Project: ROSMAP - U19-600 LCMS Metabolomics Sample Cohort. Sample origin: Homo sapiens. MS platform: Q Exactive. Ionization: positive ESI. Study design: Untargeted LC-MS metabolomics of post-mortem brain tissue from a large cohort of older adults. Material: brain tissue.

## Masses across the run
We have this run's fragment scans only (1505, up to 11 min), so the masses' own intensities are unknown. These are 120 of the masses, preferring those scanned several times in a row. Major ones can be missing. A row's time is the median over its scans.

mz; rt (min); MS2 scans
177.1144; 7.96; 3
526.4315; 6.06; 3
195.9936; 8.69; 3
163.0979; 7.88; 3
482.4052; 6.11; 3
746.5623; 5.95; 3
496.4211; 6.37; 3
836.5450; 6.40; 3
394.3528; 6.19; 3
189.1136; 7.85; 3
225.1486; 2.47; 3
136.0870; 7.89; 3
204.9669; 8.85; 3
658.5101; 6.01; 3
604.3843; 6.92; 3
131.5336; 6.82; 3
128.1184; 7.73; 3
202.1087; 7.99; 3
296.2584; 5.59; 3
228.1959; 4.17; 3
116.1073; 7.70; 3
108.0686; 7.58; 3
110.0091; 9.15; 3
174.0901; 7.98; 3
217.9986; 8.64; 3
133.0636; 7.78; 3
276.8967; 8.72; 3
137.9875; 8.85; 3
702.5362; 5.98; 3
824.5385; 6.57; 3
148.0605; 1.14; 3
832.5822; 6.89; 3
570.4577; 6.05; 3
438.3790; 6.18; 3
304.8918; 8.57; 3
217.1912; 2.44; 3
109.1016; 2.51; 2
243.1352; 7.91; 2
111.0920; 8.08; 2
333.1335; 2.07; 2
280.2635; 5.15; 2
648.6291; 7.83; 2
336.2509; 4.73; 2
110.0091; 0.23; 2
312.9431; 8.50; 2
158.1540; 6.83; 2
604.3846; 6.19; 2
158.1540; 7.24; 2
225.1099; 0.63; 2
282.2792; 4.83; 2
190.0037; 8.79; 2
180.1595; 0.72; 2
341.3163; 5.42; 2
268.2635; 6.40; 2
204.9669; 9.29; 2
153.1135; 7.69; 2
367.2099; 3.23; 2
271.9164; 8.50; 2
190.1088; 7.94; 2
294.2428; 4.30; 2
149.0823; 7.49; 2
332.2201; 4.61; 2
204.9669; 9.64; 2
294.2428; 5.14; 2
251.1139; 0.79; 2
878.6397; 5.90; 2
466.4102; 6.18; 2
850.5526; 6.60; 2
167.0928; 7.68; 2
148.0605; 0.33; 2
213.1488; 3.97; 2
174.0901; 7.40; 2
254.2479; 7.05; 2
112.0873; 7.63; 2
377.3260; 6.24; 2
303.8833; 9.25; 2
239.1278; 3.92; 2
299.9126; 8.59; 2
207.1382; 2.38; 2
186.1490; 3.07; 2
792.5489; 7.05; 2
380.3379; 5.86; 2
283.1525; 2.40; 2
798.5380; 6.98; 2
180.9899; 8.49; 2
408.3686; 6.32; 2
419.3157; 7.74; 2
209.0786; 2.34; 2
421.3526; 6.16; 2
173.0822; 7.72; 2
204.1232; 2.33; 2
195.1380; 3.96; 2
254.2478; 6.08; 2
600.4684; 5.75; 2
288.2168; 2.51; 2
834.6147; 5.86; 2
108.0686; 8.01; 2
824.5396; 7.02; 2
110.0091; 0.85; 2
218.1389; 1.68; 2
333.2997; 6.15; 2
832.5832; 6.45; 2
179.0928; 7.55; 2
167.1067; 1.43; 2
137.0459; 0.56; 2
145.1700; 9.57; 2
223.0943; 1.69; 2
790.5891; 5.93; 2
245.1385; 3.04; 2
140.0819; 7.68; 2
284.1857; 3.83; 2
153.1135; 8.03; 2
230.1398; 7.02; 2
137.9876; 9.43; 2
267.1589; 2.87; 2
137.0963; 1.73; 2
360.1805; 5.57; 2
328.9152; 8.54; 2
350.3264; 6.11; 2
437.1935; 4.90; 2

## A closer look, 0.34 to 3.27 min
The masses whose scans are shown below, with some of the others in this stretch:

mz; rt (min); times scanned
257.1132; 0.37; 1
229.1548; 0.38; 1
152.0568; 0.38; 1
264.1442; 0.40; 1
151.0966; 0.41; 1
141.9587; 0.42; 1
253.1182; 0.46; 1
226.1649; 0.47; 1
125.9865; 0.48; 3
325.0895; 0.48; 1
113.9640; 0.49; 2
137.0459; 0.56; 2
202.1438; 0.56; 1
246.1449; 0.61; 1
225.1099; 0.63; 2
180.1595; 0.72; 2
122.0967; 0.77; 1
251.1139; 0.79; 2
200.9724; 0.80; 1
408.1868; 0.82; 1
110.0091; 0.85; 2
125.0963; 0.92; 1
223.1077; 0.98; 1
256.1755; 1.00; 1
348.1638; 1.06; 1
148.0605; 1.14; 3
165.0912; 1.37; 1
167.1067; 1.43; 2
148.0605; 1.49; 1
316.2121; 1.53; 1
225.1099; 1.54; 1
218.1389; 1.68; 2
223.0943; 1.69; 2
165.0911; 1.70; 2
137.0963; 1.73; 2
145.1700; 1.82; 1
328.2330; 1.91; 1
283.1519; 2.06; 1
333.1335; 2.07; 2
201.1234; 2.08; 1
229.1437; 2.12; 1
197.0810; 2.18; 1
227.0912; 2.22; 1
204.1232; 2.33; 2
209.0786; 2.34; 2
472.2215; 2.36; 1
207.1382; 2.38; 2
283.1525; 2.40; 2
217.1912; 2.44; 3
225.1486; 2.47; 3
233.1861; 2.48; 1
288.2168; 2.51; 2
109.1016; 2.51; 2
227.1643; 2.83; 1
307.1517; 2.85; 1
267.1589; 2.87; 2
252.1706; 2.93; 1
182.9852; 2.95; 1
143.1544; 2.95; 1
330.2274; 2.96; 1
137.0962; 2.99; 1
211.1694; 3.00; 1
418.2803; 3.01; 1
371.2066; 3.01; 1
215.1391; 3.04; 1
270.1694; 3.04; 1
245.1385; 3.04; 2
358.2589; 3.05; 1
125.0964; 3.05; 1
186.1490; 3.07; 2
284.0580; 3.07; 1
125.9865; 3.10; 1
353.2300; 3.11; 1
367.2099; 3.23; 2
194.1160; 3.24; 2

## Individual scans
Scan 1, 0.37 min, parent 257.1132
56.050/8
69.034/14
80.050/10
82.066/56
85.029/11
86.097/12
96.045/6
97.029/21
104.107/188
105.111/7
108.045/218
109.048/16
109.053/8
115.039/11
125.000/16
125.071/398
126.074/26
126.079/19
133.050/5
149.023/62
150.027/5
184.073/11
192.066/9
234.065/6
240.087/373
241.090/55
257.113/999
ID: Precursor loses NH3 to 240.087, C5H8O4 to 125.071. Peaks explained: 240.087 C11H14NO5+, 125.071 C6H9N2O+, 108.045 C6H6NO+, 104.107 C5H14NO+. [M+H]+ of C11H16N2O5; best candidate, uncertain: 1-(beta-Ribofuranosyl)-1,4-dihydronicotinamide, NC(=O)C1=CN(C2OC(CO)C(O)C2O)C=CC1. Confidence 0.53. Class: Organooxygen compounds.
Candidates for C11H16N2O5 [M+H]+, with the chance of each: 1-(beta-Ribofuranosyl)-1,4-dihydronicotinamide, NC(=O)C1=CN(C2OC(CO)C(O)C2O)C=CC1: 0.53; O=C(NC1OC(CO)C(O)C1O)C1=CN=CCC1: 0.04; something else: 0.43

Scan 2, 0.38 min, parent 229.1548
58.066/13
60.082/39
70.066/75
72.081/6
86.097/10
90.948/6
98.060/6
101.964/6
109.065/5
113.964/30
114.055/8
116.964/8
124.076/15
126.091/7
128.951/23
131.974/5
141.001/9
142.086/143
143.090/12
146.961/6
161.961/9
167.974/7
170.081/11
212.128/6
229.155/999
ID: Peaks explained: 142.086 C7H12NO2+, 70.066 C4H8N+, 60.082 C3H10N+. [M]+ of C11H21N2O3; best candidate, uncertain: Tmap, CC(C(=O)N1CCCC1C(=O)[O-])[N+](C)(C)C. Confidence 0.67. Class: Carboxylic acids and derivatives.
Candidates for C11H20N2O3 [M]+, with the chance of each: Tmap, CC(C(=O)N1CCCC1C(=O)[O-])[N+](C)(C)C: 0.67; something else: 0.33

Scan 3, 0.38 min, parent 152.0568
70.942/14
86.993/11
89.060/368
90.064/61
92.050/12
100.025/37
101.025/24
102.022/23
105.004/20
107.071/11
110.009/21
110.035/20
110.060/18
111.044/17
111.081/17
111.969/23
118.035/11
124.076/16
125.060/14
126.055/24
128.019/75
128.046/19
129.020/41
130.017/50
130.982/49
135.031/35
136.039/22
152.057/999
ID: Best ion formula, uncertain: C5H6N5O+.

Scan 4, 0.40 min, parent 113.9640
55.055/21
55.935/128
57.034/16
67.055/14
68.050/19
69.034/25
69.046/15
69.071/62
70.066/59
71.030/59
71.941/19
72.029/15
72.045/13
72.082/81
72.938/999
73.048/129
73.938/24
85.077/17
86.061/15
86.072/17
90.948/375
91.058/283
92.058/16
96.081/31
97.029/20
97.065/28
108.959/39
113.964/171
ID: Probably not a sample metabolite as such: iron adduct ion, FeC2H4NO+. Confidence 0.97.

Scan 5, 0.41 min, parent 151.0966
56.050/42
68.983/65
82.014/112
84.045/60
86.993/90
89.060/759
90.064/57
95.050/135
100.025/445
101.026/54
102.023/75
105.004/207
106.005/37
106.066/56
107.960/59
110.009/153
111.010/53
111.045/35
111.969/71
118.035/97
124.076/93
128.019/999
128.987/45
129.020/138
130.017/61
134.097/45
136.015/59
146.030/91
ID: Ion formula C6H15O4+; adduct and structure open. Much of the strong signal is not assigned to this ion.

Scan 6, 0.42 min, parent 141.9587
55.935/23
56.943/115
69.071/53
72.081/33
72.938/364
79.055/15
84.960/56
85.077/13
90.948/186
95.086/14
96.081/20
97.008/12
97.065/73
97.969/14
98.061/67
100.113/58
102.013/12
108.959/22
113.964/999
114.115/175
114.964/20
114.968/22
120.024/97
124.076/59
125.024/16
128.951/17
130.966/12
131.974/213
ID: Likely inorganic or metal-containing ion. Confidence 0.80.

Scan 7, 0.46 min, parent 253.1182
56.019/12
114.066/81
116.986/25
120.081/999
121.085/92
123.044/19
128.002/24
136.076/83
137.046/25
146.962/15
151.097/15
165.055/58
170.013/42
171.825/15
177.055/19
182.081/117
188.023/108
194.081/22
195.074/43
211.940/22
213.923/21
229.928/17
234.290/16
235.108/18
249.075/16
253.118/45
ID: Fragment formulas: 182.081 C9H12NO3+, 165.055 C9H9O3+, 136.076 C8H10NO+, 120.081 C8H10N+. Tentatively Ser-phe, NC(CO)C(=O)NC(Cc1ccccc1)C(=O)O or a related isomer (C12H16N2O4, [M+H]+). Confidence 0.58. Class: Carboxylic acids and derivatives.

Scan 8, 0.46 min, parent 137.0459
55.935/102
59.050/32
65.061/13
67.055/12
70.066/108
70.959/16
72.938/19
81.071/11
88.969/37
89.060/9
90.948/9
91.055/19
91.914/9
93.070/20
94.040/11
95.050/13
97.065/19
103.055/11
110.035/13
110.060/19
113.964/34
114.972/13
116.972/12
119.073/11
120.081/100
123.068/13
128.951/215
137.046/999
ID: Best ion formula, uncertain: C5H5N4O+. A better scan would help confirm this.

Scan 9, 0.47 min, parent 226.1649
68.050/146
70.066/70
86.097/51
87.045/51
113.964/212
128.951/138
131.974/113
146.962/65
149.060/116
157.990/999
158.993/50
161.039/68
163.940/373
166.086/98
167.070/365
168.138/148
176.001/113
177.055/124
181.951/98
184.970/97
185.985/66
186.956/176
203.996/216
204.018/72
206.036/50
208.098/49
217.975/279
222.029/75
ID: Best ion formula, uncertain: C9H24NO5+. This spectrum alone may not be enough to confirm it. Much of the strong signal is not assigned to this ion.

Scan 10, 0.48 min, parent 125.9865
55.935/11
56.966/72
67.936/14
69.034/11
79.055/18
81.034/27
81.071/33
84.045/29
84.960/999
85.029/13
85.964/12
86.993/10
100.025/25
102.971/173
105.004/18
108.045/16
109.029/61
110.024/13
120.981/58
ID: Probably not a sample metabolite as such: calcium adduct ion, CaC3H4NO2+. Confidence 0.65.

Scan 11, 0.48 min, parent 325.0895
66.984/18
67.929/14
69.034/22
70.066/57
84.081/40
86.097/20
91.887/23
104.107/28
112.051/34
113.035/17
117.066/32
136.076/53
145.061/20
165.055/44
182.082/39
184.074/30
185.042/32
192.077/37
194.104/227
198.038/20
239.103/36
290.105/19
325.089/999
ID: By mass alone: 136.076 C8H10NO+, 117.066 C4H9N2O2+, 112.051 C4H6N3O+, 104.107 C5H14NO+, 84.081 C5H10N+. Possible markers: 136.076 (tyrosine immonium), 84.081 (lysine or pipecolate immonium). No formula scored well. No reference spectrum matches.

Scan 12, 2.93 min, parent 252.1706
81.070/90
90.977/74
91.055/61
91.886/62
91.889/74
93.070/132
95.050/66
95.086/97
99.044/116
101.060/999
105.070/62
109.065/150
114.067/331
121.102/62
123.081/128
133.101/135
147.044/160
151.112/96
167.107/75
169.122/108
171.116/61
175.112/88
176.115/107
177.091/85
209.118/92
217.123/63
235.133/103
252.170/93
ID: By mass alone: 133.101 C10H13+, 114.067 C4H8N3O+, 109.065 C7H9O+, 101.060 C5H9O2+, 93.070 C7H9+. Tentative formulas, best first: C13H22N3O2+ 0.35. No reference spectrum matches.

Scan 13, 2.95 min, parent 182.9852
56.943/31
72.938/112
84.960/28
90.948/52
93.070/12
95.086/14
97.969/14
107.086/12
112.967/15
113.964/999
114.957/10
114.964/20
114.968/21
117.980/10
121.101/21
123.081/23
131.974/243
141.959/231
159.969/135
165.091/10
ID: Likely inorganic or metal-containing ion. Confidence 0.80.

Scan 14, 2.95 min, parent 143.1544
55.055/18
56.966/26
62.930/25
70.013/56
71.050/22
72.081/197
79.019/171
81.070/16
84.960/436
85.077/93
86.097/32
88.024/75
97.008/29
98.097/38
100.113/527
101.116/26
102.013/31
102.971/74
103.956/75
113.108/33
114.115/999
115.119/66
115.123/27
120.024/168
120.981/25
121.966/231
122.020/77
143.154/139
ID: Likely formula C8H18N2 ([M+H]+, ion C8H19N2+). Confidence 0.74.

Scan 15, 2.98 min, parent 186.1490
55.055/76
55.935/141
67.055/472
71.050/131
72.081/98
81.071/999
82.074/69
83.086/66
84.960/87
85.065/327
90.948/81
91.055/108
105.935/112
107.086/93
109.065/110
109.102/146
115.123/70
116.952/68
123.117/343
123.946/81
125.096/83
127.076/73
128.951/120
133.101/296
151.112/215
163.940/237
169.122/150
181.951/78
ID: Precursor loses NH3 to 169.122, H2O + NH3 to 151.112. Assigned product ions: 81.071 C6H9+, 67.055 C5H7+. Likely formula C10H16O2 ([M+NH4]+, ion C10H20NO2+). Confidence 0.80.

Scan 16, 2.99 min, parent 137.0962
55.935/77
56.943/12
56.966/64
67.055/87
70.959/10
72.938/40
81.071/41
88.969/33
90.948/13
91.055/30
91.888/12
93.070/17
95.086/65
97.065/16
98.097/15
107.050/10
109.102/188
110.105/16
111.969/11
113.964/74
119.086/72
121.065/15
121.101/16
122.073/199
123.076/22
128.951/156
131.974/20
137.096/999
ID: Precursor loses H2O to 119.086, CO to 109.102, C2H2O to 95.086, C2H6O to 91.055. Fragment formulas: 119.086 C9H11+, 109.102 C8H13+, 95.086 C7H11+, 67.055 C5H7+. Likely formula C9H12O ([M+H]+, ion C9H13O+). Confidence 0.73.

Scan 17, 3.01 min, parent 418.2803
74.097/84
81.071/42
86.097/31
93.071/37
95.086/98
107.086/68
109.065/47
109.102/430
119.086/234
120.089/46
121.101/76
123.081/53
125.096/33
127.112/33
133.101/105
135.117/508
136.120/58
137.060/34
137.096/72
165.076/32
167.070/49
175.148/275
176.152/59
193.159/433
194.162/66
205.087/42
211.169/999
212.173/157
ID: Fragment formulas: 211.169 C13H23O2+, 193.159 C13H21O+, 135.117 C10H15+, 109.102 C8H13+. Likely formula C21H36O7 ([M+NH4]+, ion C21H40NO7+). Confidence 0.88.

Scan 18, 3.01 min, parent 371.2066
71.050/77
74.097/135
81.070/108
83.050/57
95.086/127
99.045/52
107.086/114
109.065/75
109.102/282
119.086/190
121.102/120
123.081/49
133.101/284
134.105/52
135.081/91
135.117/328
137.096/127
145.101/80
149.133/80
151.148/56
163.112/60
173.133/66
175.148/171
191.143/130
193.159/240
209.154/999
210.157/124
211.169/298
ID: Precursor loses C6H10O5 to 209.154, C6H12O6 to 191.143. Assigned product ions: 211.169 C13H23O2+, 209.154 C13H21O2+, 193.159 C13H21O+, 135.117 C10H15+, 133.101 C10H13+, 109.102 C8H13+. Likely formula C19H30O7 ([M+H]+, ion C19H31O7+). Confidence 0.87.

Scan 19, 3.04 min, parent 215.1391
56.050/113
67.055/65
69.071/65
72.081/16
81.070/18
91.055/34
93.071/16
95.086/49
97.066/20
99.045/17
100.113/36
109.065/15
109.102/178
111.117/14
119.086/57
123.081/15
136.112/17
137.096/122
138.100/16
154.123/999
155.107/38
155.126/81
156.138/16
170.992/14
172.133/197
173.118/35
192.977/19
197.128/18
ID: Precursor loses HNCO to 172.133. Assigned ions: 172.133 C9H18NO2+, 154.123 C9H16NO+. Likely Dethiobiotin, CC1NC(=O)NC1CCCCCC(=O)O (C10H18N2O3, [M+H]+). Confidence 0.77.
Candidates for C10H18N2O3 [M+H]+, with the chance of each: Dethiobiotin, CC1NC(=O)NC1CCCCCC(=O)O: 0.77; something else: 0.23

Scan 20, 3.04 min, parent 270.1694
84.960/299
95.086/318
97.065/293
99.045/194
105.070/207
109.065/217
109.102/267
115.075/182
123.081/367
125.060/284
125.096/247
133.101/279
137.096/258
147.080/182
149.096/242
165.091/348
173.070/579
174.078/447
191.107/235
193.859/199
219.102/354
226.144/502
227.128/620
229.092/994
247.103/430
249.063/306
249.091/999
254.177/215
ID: By mass alone: 174.078 C8H8N5+, 125.060 C7H9O2+, 123.081 C8H11O+, 97.065 C6H9O+, 95.086 C7H11+. No formula scored well. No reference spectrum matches.

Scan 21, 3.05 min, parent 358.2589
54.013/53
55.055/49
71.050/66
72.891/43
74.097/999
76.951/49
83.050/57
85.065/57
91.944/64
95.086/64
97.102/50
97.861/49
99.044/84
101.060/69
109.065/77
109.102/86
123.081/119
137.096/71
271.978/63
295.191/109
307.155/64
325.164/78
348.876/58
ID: Fragments: 295.191 C17H27O4+, 123.081 C8H11O+, 74.097 C4H12N+. Best ion formula, uncertain: C19H36NO5+. Confidence 0.88.

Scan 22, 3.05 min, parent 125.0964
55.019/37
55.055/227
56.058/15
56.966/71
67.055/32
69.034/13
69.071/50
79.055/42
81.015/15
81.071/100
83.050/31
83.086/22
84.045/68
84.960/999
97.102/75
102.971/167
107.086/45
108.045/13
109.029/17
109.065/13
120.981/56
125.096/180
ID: Likely formula C8H12O ([M+H]+, ion C8H13O+). Much of the strong signal is not assigned to this ion.

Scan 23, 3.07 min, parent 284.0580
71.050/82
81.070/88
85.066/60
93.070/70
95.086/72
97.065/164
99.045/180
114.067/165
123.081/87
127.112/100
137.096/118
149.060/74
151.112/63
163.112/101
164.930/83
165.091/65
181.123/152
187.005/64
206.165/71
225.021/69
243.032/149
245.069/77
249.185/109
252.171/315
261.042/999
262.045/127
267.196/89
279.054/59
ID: By mass alone: 137.096 C9H13O+, 123.081 C8H11O+, 99.045 C5H7O2+, 97.065 C6H9O+, 81.070 C6H9+. No formula scored well. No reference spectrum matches.

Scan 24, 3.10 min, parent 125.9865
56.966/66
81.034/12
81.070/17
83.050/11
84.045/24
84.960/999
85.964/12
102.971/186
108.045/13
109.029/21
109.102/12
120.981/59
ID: Probably not a sample metabolite as such: calcium adduct ion, CaC3H4NO2+. Confidence 0.65.

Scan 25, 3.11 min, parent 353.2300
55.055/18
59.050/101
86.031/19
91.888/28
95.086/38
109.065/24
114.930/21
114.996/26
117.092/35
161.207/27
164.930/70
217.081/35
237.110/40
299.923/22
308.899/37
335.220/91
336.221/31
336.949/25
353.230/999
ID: Precursor loses H2O to 335.220. Best ion formula, uncertain: C18H34NaO5+. A better scan would help confirm this. Confidence 0.86.

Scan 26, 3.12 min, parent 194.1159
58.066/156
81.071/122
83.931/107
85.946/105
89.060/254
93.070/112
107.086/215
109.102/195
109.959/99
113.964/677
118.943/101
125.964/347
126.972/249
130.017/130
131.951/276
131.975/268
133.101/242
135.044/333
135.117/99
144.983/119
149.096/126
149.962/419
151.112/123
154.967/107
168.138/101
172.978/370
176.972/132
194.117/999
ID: Likely inorganic or metal-containing ion. A better scan would help confirm this. Confidence 0.78.

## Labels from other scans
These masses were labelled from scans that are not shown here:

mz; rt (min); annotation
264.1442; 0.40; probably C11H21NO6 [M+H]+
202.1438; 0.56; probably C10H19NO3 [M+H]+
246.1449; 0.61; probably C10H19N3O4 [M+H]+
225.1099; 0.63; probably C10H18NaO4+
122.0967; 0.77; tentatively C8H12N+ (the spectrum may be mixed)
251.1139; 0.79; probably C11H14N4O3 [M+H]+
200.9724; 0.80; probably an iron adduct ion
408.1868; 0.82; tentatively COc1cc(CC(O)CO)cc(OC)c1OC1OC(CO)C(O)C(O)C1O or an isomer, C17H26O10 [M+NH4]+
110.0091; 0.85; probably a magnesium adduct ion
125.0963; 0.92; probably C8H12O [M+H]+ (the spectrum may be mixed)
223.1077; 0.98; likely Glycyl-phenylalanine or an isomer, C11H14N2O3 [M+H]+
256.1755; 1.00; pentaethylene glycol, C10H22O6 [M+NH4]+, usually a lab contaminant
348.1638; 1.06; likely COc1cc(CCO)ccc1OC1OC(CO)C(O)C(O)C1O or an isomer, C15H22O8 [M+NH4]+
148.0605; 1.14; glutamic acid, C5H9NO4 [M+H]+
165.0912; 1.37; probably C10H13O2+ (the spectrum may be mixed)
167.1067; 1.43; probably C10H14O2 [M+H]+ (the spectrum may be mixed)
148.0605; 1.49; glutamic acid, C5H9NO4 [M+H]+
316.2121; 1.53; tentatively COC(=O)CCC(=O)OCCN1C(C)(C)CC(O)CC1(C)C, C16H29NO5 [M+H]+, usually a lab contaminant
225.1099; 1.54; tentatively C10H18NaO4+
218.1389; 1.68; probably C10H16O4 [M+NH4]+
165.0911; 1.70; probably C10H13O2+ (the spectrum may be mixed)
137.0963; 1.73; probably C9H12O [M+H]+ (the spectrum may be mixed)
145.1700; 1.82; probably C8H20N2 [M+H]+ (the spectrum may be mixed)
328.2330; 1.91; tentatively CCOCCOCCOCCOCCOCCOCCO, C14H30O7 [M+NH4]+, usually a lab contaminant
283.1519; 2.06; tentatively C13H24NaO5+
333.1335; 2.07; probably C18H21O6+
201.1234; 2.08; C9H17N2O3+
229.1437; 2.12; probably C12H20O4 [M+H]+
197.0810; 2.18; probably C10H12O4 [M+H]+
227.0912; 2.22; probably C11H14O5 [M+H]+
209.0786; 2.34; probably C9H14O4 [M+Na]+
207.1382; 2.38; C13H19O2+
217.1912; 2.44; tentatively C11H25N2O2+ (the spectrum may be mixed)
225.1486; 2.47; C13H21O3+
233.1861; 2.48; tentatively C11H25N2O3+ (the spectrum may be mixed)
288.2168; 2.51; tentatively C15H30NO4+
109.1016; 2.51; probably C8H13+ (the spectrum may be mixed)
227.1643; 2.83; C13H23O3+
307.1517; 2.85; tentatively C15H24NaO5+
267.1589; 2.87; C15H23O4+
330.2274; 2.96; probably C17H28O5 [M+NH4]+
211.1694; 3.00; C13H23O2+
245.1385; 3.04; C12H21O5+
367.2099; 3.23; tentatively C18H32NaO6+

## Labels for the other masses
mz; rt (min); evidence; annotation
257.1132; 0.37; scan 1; tentatively 1-(beta-Ribofuranosyl)-1,4-dihydronicotinamide, C11H16N2O5 [M+H]+
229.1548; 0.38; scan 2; tentatively Tmap, C11H21N2O3 [M]+
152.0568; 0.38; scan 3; tentatively C5H6N5O+
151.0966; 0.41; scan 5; probably C6H15O4+ (the spectrum may be mixed)
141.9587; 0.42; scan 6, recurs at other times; probably an inorganic or metal-containing ion (perhaps background, or a peak's tail)
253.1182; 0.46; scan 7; tentatively Ser-phe or an isomer, C12H16N2O4 [M+H]+
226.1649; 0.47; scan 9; tentatively C9H24NO5+ (the spectrum may be mixed)
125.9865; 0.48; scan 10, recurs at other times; probably a calcium adduct ion (perhaps background, or a peak's tail)
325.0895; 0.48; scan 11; unassigned
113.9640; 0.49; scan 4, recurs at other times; probably an iron adduct ion (perhaps background, or a peak's tail)
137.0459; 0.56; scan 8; tentatively C5H5N4O+
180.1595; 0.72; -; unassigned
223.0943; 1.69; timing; probably [M+Na]+ of the molecule that gives 218.1389 (C10H16O4)
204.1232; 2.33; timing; probably [M+NH4]+ of the molecule that gives 209.0786 (C9H14O4)
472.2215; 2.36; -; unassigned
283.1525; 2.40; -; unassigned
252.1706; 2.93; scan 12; unassigned
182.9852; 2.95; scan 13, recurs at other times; probably an inorganic or metal-containing ion (perhaps background, or a peak's tail)
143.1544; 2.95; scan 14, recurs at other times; probably C8H18N2 [M+H]+ (perhaps background, or a peak's tail)
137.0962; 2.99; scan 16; probably C9H12O [M+H]+
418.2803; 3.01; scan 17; probably C21H36O7 [M+NH4]+
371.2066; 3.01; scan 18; probably C19H30O7 [M+H]+
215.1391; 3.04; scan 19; likely Dethiobiotin, C10H18N2O3 [M+H]+
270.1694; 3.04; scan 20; unassigned
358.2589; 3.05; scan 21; tentatively C19H36NO5+
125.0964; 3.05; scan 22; probably C8H12O [M+H]+ (the spectrum may be mixed)
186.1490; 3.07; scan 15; probably C10H16O2 [M+NH4]+
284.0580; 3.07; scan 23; unassigned
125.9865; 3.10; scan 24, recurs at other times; probably a calcium adduct ion (perhaps background, or a peak's tail)
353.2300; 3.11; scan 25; tentatively C18H34NaO5+
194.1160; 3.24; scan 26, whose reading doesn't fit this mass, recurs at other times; unassigned (perhaps background, or a peak's tail)

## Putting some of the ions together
- At 1.68 min, 2 masses probably come from one molecule, C10H16O4: 218.1389 [M+NH4]+ and 223.0943 [M+Na]+.
- At 2.34 min, 2 masses probably come from one molecule, C9H14O4: 209.0786 [M+Na]+ and 204.1232 [M+NH4]+.